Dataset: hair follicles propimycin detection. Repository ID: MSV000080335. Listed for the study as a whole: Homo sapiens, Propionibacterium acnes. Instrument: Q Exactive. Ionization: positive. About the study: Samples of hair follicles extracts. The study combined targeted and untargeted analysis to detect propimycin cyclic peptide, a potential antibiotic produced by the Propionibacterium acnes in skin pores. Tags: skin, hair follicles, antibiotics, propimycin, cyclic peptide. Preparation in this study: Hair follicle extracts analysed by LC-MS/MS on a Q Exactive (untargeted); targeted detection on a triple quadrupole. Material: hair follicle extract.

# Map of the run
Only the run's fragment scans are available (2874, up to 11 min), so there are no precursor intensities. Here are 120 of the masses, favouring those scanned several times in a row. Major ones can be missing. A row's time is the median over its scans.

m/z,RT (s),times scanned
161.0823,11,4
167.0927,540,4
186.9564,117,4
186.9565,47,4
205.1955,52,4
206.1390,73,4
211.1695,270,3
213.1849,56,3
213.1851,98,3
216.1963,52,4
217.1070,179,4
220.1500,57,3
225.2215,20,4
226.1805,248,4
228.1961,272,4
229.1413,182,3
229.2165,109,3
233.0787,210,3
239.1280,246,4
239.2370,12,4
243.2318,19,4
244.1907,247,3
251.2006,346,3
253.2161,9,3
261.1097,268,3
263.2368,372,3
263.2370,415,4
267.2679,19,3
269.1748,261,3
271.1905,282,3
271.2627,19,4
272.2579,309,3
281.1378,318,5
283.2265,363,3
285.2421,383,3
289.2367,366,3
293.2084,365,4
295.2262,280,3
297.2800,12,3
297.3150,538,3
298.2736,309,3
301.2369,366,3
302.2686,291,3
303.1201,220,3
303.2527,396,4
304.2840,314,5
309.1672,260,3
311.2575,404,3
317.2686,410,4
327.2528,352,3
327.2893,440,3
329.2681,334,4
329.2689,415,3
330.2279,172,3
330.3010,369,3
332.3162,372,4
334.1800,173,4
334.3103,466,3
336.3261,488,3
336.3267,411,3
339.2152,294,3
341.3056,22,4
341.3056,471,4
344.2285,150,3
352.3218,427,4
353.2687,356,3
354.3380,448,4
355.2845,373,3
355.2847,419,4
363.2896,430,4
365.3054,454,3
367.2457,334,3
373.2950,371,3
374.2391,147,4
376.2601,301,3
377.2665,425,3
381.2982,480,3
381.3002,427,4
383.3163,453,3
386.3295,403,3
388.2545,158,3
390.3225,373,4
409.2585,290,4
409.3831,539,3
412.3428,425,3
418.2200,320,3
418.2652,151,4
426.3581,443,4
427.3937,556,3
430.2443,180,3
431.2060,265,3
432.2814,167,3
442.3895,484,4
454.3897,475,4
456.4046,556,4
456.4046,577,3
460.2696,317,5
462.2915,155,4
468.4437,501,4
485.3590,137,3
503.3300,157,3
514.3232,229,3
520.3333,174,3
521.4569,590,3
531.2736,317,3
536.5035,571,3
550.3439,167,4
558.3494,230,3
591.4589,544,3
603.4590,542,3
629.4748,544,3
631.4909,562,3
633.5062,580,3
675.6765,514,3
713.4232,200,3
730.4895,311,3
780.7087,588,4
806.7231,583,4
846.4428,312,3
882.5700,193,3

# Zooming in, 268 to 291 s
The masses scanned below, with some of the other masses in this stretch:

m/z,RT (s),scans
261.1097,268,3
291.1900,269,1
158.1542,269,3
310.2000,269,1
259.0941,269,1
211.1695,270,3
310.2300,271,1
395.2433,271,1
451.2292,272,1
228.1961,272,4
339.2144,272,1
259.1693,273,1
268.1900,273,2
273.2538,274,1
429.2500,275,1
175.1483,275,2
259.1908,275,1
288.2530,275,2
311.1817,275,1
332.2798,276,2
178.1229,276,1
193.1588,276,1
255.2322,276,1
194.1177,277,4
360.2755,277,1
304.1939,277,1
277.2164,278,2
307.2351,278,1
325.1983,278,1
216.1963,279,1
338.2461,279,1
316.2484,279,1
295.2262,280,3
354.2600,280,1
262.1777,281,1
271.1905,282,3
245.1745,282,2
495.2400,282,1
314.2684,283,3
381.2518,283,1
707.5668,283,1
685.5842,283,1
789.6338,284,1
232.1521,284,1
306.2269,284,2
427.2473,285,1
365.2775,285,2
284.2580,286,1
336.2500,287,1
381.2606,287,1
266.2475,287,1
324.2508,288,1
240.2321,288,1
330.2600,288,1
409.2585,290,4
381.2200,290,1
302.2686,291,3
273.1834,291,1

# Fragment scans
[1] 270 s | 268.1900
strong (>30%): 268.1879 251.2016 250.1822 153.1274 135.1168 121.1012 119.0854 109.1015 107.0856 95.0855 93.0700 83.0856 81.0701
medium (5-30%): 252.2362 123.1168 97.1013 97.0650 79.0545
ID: Fragments with one fitting formula: 119.0854 C9H11+, 109.1015 C8H13+, 107.0856 C8H11+, 97.1013 C7H13+, 97.0650 C6H9O+, 95.0855 C7H11+, 93.0700 C7H9+, 83.0856 C6H11+, 81.0701 C6H9+, 79.0545 C6H7+.

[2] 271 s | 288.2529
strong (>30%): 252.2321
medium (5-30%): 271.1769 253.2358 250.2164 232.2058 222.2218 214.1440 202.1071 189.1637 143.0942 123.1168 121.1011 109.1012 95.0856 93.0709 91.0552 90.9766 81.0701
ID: Ion C16H34NO3+, likely [M+H]+ of C16H33NO3; structure open. Confidence 0.97.
Peaks:
81.0701 C6H9+
91.0552 C7H7+
93.0709 C7H9+
95.0856 C7H11+
109.1012 C8H13+
189.1637 C14H21+
222.2218 C15H28N+
252.2321 C16H30NO+ loss of 2 H2O

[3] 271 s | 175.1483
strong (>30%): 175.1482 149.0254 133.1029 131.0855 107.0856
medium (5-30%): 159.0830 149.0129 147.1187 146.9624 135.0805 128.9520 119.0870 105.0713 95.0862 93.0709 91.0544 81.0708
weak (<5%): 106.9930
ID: Composition C13H19+; not identified further. May be an in-source fragment.

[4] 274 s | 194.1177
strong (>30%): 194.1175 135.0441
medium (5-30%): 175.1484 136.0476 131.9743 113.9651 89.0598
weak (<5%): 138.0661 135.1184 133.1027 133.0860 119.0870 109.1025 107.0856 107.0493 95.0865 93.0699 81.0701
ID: Composition C11H16NO2+; not identified further. Confidence 0.99.
Peaks:
81.0701 C6H9+
93.0699 C7H9+
95.0865 C7H11+ loss of C4H5NO2
107.0493 C7H7O+ loss of C4H9NO
107.0856 C8H11+ loss of C3H5NO2
135.0441 C8H7O2+ loss of C3H9N
194.1175 C11H16NO2+ precursor

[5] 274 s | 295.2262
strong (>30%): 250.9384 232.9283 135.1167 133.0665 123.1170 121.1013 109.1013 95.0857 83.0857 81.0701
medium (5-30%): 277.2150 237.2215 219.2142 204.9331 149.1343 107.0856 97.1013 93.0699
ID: Ion formula probably C18H31O3+.

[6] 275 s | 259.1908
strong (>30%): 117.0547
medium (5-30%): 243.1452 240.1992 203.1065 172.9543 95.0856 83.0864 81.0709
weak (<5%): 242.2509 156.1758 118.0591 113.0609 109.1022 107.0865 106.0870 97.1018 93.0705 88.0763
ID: Ion formula probably C14H27O4+. Confidence 0.84.
Peaks:
81.0709 C6H9+
83.0864 C6H11+
95.0856 C7H11+
97.1018 C7H13+
117.0547 C5H9O3+

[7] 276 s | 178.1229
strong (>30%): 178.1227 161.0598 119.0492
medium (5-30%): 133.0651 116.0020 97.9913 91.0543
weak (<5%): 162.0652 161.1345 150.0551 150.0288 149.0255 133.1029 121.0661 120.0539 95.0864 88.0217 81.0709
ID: Composition C11H16NO+; not identified further. Confidence 1.00.
Peaks:
81.0709 C6H9+ loss of C5H7NO
91.0543 C7H7+ loss of C4H9NO
95.0864 C7H11+ loss of C4H5NO
119.0492 C8H7O+ loss of C3H9N
133.0651 C9H9O+ loss of C2H7N
178.1227 C11H16NO+ precursor

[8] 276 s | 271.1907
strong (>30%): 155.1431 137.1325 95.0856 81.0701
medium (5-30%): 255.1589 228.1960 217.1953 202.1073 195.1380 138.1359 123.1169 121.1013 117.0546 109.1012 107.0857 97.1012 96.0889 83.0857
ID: Ion C15H27O4+, likely [M+H]+ of C15H26O4; structure open. Confidence 0.87.
Peaks:
81.0701 C6H9+
83.0857 C6H11+
95.0856 C7H11+
97.1012 C7H13+
107.0857 C8H11+
109.1012 C8H13+
117.0546 C5H9O3+
137.1325 C10H17+
155.1431 C10H19O+
195.1380 C12H19O2+ loss of C3H8O2
255.1589 C14H23O4+ loss of CH4

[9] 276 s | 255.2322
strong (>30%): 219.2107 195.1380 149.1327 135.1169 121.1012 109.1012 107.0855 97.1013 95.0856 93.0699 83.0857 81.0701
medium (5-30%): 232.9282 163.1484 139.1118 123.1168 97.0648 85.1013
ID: Composition C16H31O2+; not identified further. Confidence 1.00.
Peaks:
81.0701 C6H9+
83.0857 C6H11+
85.1013 C6H13+
93.0699 C7H9+
95.0856 C7H11+
97.0648 C6H9O+
97.1013 C7H13+
107.0855 C8H11+
109.1012 C8H13+
139.1118 C9H15O+
219.2107 C16H27+ loss of 2 H2O

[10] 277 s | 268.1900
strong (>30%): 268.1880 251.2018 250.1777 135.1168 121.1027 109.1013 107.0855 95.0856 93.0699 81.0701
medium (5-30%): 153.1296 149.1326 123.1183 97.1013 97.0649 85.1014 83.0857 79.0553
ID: Fragments with one fitting formula: 109.1013 C8H13+, 107.0855 C8H11+, 97.1013 C7H13+, 95.0856 C7H11+, 93.0699 C7H9+, 85.1014 C6H13+, 83.0857 C6H11+, 81.0701 C6H9+.

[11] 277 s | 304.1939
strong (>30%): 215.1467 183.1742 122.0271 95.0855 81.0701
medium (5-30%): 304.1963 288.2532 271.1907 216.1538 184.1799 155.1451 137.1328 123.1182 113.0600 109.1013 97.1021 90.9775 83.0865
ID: Ion C15H30NO3S+, likely [M+H]+ of C15H29NO3S; structure open. Confidence 0.81.
Structure candidates for C15H29NO3S [M+H]+, most likely first:
48% 2-(dodecanoylamino)-3-sulfanylpropanoic acid, CCCCCCCCCCCC(=O)NC(CS)C(=O)O
52% something else
Peaks:
81.0701 C6H9+
83.0865 C6H11+
95.0855 C7H11+
97.1021 C7H13+
109.1013 C8H13+
113.0600 C6H9O2+
122.0271 C3H8NO2S+
137.1328 C10H17+
183.1742 C12H23O+
215.1467 C12H23OS+ loss of C3H7NO2
304.1963 C15H30NO3S+ precursor

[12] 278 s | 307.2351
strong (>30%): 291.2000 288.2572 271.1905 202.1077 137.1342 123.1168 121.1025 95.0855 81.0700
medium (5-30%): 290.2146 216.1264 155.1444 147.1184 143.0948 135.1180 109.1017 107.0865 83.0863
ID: Fragments with one fitting formula: 109.1017 C8H13+, 95.0855 C7H11+, 83.0863 C6H11+, 81.0700 C6H9+.

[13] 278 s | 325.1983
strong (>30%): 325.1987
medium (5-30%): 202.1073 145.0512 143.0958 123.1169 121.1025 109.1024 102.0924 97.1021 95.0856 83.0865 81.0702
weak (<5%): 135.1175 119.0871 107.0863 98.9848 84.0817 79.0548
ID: Fragments with one fitting formula: 107.0863 C8H11+, 97.1021 C7H13+, 95.0856 C7H11+, 84.0817 C5H10N+, 83.0865 C6H11+, 81.0702 C6H9+, 79.0548 C6H7+. Possible markers: 84.0817 (lysine or pipecolate immonium).

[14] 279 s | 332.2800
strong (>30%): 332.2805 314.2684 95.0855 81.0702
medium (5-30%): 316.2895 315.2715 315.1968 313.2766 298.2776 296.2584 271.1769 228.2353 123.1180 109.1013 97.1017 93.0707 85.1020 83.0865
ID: Ion C18H38NO4+, likely [M+H]+ of C18H37NO4; structure open. Confidence 0.72.
Peaks:
81.0702 C6H9+
83.0865 C6H11+
85.1020 C6H13+
93.0707 C7H9+
95.0855 C7H11+
97.1017 C7H13+
109.1013 C8H13+
296.2584 C18H34NO2+ loss of 2 H2O
314.2684 C18H36NO3+ loss of H2O
332.2805 C18H38NO4+ precursor

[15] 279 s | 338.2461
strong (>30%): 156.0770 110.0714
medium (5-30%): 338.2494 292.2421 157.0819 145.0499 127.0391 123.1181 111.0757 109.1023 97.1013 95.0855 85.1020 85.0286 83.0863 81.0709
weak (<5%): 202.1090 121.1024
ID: C18H31N3O3, [M+H]+: His-C12:0 or an isomer (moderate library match). C(=O)(CCCCCCCCCCC)NC(Cc1ncc[nH]1)C(=O)O Alternative with the same formula: CCCCCCCCCCCC(=O)NC(Cc1c[nH]cn1)C(=O)O.
Peaks:
110.0714 C5H8N3+
156.0770 C6H10N3O2+

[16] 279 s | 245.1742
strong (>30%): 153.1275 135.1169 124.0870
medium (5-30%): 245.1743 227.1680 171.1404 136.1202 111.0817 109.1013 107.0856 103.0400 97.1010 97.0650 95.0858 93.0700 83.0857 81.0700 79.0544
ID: Ion C13H25O4+, likely [M+H]+ of C13H24O4; structure open. Confidence 0.93.
Peaks:
79.0544 C6H7+
81.0700 C6H9+
83.0857 C6H11+
93.0700 C7H9+
95.0858 C7H11+
97.0650 C6H9O+
97.1010 C7H13+
107.0856 C8H11+
109.1013 C8H13+
153.1275 C10H17O+ loss of C3H8O3
245.1743 C13H25O4+ precursor

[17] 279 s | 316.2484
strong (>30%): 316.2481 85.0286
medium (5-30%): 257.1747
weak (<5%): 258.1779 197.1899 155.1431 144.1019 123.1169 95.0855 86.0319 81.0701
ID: [M+H]+ of CAR 10:0, C17H33NO4 (rule-based lipid annotation).
Peaks:
85.0286 C4H5O2+
155.1431 C10H19O+
257.1747 C14H25O4+ loss of C3H9N
316.2481 C17H34NO4+ precursor

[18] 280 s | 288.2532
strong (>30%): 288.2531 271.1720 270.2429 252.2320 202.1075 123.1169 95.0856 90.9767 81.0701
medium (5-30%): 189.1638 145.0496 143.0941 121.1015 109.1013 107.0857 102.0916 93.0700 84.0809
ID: Ion formula probably C16H34NO3+. Confidence 0.69.
Peaks:
81.0701 C6H9+
84.0809 C5H10N+
93.0700 C7H9+
95.0856 C7H11+
102.0916 C5H12NO+
107.0857 C8H11+
109.1013 C8H13+
189.1638 C14H21+
252.2320 C16H30NO+ loss of 2 H2O
270.2429 C16H32NO2+ loss of H2O
288.2531 C16H34NO3+ precursor

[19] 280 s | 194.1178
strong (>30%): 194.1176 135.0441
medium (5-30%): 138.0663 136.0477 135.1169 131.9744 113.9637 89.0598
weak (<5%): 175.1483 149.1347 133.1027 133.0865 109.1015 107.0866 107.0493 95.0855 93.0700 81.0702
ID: Composition C11H16NO2+; not identified further. Confidence 0.99.
Peaks:
81.0702 C6H9+
93.0700 C7H9+
95.0855 C7H11+ loss of C4H5NO2
107.0493 C7H7O+ loss of C4H9NO
109.1015 C8H13+ loss of C3H3NO2
135.0441 C8H7O2+ loss of C3H9N
194.1176 C11H16NO2+ precursor

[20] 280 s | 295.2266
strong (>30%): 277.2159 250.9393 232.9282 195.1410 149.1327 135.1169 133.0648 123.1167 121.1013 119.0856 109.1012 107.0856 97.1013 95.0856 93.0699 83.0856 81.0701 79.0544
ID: Composition C18H31O3+; not identified further. Confidence 0.98.
Peaks:
79.0544 C6H7+
81.0701 C6H9+
83.0856 C6H11+
93.0699 C7H9+
95.0856 C7H11+
97.1013 C7H13+
107.0856 C8H11+
109.1012 C8H13+
119.0856 C9H11+
133.0648 C9H9O+
277.2159 C18H29O2+ loss of H2O

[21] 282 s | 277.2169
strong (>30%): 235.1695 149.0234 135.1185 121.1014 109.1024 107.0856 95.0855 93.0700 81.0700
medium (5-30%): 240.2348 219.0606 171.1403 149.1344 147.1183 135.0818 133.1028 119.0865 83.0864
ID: Mass differences fit C3H6 to 235.1695. Fragments with one fitting formula: 107.0856 C8H11+, 95.0855 C7H11+, 93.0700 C7H9+, 83.0864 C6H11+, 81.0700 C6H9+.

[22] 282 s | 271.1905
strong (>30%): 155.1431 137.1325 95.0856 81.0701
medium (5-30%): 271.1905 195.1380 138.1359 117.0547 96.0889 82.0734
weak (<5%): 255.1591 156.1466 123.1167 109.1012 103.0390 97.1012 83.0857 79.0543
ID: Ion C15H27O4+, likely [M+H]+ of C15H26O4; structure open. Confidence 0.90.
Peaks:
81.0701 C6H9+
83.0857 C6H11+
95.0856 C7H11+
117.0547 C5H9O3+
137.1325 C10H17+
155.1431 C10H19O+
195.1380 C12H19O2+ loss of C3H8O2
271.1905 C15H27O4+ precursor

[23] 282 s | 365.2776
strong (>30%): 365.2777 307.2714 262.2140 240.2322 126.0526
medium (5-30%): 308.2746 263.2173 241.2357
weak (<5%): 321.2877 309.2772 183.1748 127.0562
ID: Lauramidopropyl betaine, CCCCCCCCCCCC(=O)NCCC[N+](C)(C)CC(=O)[O-] or a close isomer (C19H38N2O3, [M+Na]+). Confidence 0.93.
Peaks:
126.0526 C4H9NNaO2+
240.2322 C15H30NO+
262.2140 C15H29NNaO+
307.2714 C17H36N2NaO+ loss of C2H2O2
365.2777 C19H38N2NaO3+ precursor

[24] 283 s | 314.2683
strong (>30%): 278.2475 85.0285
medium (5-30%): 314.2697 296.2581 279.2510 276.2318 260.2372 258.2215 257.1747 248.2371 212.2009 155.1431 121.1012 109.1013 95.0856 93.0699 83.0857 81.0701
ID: Ion C18H36NO3+, likely [M+H]+ of C18H35NO3; structure open. Confidence 0.77.
Peaks:
81.0701 C6H9+
83.0857 C6H11+
85.0285 C4H5O2+
93.0699 C7H9+
95.0856 C7H11+
109.1013 C8H13+
155.1431 C10H19O+
212.2009 C13H26NO+
248.2371 C17H30N+
260.2372 C18H30N+ loss of 3 H2O
278.2475 C18H32NO+ loss of 2 H2O
296.2581 C18H34NO2+ loss of H2O
314.2697 C18H36NO3+ precursor

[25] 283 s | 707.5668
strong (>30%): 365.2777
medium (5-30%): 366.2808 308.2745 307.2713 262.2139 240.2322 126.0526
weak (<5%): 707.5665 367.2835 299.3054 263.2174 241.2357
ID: Appears at about the same time as scan 23, and the two masses fit one molecule, C19H38N2O3, as [M+Na]+ there and [2M+Na]+ here. The ion is then C38H76N4NaO6+.
Peaks:
126.0526 C4H9NNaO2+
240.2322 C15H30NO+
707.5665 C38H76N4NaO6+ precursor

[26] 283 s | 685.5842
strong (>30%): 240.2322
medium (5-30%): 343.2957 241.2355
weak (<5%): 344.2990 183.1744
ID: Composition C38H77N4O6+; not identified further. Confidence 0.97.
Peaks:
240.2322 C15H30NO+
343.2957 C19H39N2O3+

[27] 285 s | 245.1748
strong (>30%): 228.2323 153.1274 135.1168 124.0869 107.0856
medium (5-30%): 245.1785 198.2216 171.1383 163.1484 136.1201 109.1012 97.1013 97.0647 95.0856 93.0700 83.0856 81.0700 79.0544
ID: Ion C13H25O4+, likely [M+H]+ of C13H24O4; structure open. Confidence 0.92.
Peaks:
79.0544 C6H7+
81.0700 C6H9+
83.0856 C6H11+
93.0700 C7H9+
95.0856 C7H11+
97.0647 C6H9O+
97.1013 C7H13+
107.0856 C8H11+
109.1012 C8H13+
153.1274 C10H17O+ loss of C3H8O3
163.1484 C12H19+
171.1383 C10H19O2+ loss of C3H6O2

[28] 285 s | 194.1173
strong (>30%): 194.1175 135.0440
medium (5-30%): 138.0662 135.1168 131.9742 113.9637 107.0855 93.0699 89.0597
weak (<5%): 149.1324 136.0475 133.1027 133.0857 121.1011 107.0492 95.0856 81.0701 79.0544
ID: Composition C11H16NO2+; not identified further. Confidence 0.99.
Peaks:
79.0544 C6H7+
81.0701 C6H9+
93.0699 C7H9+
95.0856 C7H11+ loss of C4H5NO2
107.0492 C7H7O+ loss of C4H9NO
107.0855 C8H11+ loss of C3H5NO2
135.0440 C8H7O2+ loss of C3H9N
194.1175 C11H16NO2+ precursor

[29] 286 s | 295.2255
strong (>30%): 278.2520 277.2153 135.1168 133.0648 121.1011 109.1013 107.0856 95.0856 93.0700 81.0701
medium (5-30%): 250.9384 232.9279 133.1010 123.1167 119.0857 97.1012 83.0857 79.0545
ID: Ion C18H31O3+, likely [M+H]+ of C18H30O3; structure open. Confidence 0.88.
Peaks:
79.0545 C6H7+
81.0701 C6H9+
83.0857 C6H11+
93.0700 C7H9+
95.0856 C7H11+
97.1012 C7H13+
107.0856 C8H11+
109.1013 C8H13+
119.0857 C9H11+
133.0648 C9H9O+
133.1010 C10H13+
277.2153 C18H29O2+ loss of H2O

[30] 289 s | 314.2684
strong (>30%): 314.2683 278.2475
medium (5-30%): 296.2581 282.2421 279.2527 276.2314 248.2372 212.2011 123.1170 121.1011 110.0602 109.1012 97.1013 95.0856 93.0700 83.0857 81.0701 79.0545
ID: Composition C18H36NO3+; not identified further. Confidence 0.99.
Peaks:
79.0545 C6H7+
81.0701 C6H9+
83.0857 C6H11+
93.0700 C7H9+
95.0856 C7H11+
97.1013 C7H13+
109.1012 C8H13+
110.0602 C6H8NO+
212.2011 C13H26NO+
248.2372 C17H30N+
278.2475 C18H32NO+ loss of 2 H2O
282.2421 C17H32NO2+ loss of CH4O
296.2581 C18H34NO2+ loss of H2O
314.2683 C18H36NO3+ precursor

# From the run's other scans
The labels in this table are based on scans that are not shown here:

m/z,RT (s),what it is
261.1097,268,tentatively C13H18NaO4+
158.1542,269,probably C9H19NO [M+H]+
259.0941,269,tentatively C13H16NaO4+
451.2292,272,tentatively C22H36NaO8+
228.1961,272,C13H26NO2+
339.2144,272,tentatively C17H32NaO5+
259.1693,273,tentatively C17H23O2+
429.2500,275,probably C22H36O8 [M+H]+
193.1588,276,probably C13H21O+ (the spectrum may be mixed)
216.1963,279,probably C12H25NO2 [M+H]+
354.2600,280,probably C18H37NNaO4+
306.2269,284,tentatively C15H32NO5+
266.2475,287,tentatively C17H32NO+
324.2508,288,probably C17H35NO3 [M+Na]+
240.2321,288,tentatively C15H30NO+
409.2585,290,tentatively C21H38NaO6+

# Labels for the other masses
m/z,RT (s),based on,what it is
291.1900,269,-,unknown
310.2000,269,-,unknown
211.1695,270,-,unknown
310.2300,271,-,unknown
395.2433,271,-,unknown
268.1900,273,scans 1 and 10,unknown
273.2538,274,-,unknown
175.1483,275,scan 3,probably C13H19+
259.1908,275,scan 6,tentatively C14H27O4+
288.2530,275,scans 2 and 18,probably C16H33NO3 [M+H]+
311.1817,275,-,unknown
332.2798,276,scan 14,probably C18H37NO4 [M+H]+
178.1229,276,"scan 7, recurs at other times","C11H16NO+ (perhaps background, or a peak's tail)"
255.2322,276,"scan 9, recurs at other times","C16H31O2+ (perhaps background, or a peak's tail)"
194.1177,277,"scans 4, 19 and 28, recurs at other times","C11H16NO2+ (perhaps background, or a peak's tail)"
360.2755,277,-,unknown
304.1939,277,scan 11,probably C15H29NO3S [M+H]+
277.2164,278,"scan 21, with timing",probably [M+H-H2O]+ of the molecule that gives 295.2262 (C18H30O3)
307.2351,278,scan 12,unknown
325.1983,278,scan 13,unknown
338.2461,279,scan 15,"tentatively His-C12:0 or an isomer, C18H31N3O3 [M+H]+"
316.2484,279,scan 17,"CAR 10:0, C17H33NO4 [M+H]+"
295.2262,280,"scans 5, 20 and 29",probably C18H30O3 [M+H]+
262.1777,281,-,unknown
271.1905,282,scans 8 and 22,probably C15H26O4 [M+H]+
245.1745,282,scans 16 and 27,probably C13H24O4 [M+H]+
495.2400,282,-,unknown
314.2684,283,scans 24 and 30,probably C18H35NO3 [M+H]+
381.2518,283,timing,"probably [M+K]+ of the molecule that gives 365.2775 (Lauramidopropyl betaine or an isomer), usually a lab contaminant"
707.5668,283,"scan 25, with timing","probably [2M+Na]+ of the molecule that gives 365.2775 (Lauramidopropyl betaine or an isomer), usually a lab contaminant"
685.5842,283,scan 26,C38H77N4O6+
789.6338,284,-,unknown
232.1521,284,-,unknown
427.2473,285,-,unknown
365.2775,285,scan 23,"Lauramidopropyl betaine or an isomer, C19H38N2O3 [M+Na]+, usually a lab contaminant"
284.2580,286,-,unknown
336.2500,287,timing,probably [M+Na]+ of the molecule that gives 314.2684 (C18H35NO3)
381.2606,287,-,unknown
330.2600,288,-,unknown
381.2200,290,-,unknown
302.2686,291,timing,probably [M+H]+ of the molecule that gives 324.2508 (C17H35NO3)
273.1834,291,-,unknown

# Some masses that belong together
- At 280 s, 2 masses probably come from one molecule, C18H30O3: 295.2262 [M+H]+ and 277.2164 [M+H-H2O]+.
- At 283 s, 2 masses probably come from one molecule, C18H35NO3: 314.2684 [M+H]+ and 336.2500 [M+Na]+.
- At 285 s, 3 masses probably come from one molecule, Lauramidopropyl betaine or an isomer (C19H38N2O3), usually a lab contaminant: 365.2775 [M+Na]+, 381.2518 [M+K]+ and 707.5668 [2M+Na]+.
- At 288 s, 2 masses probably come from one molecule, C17H35NO3: 324.2508 [M+Na]+ and 302.2686 [M+H]+.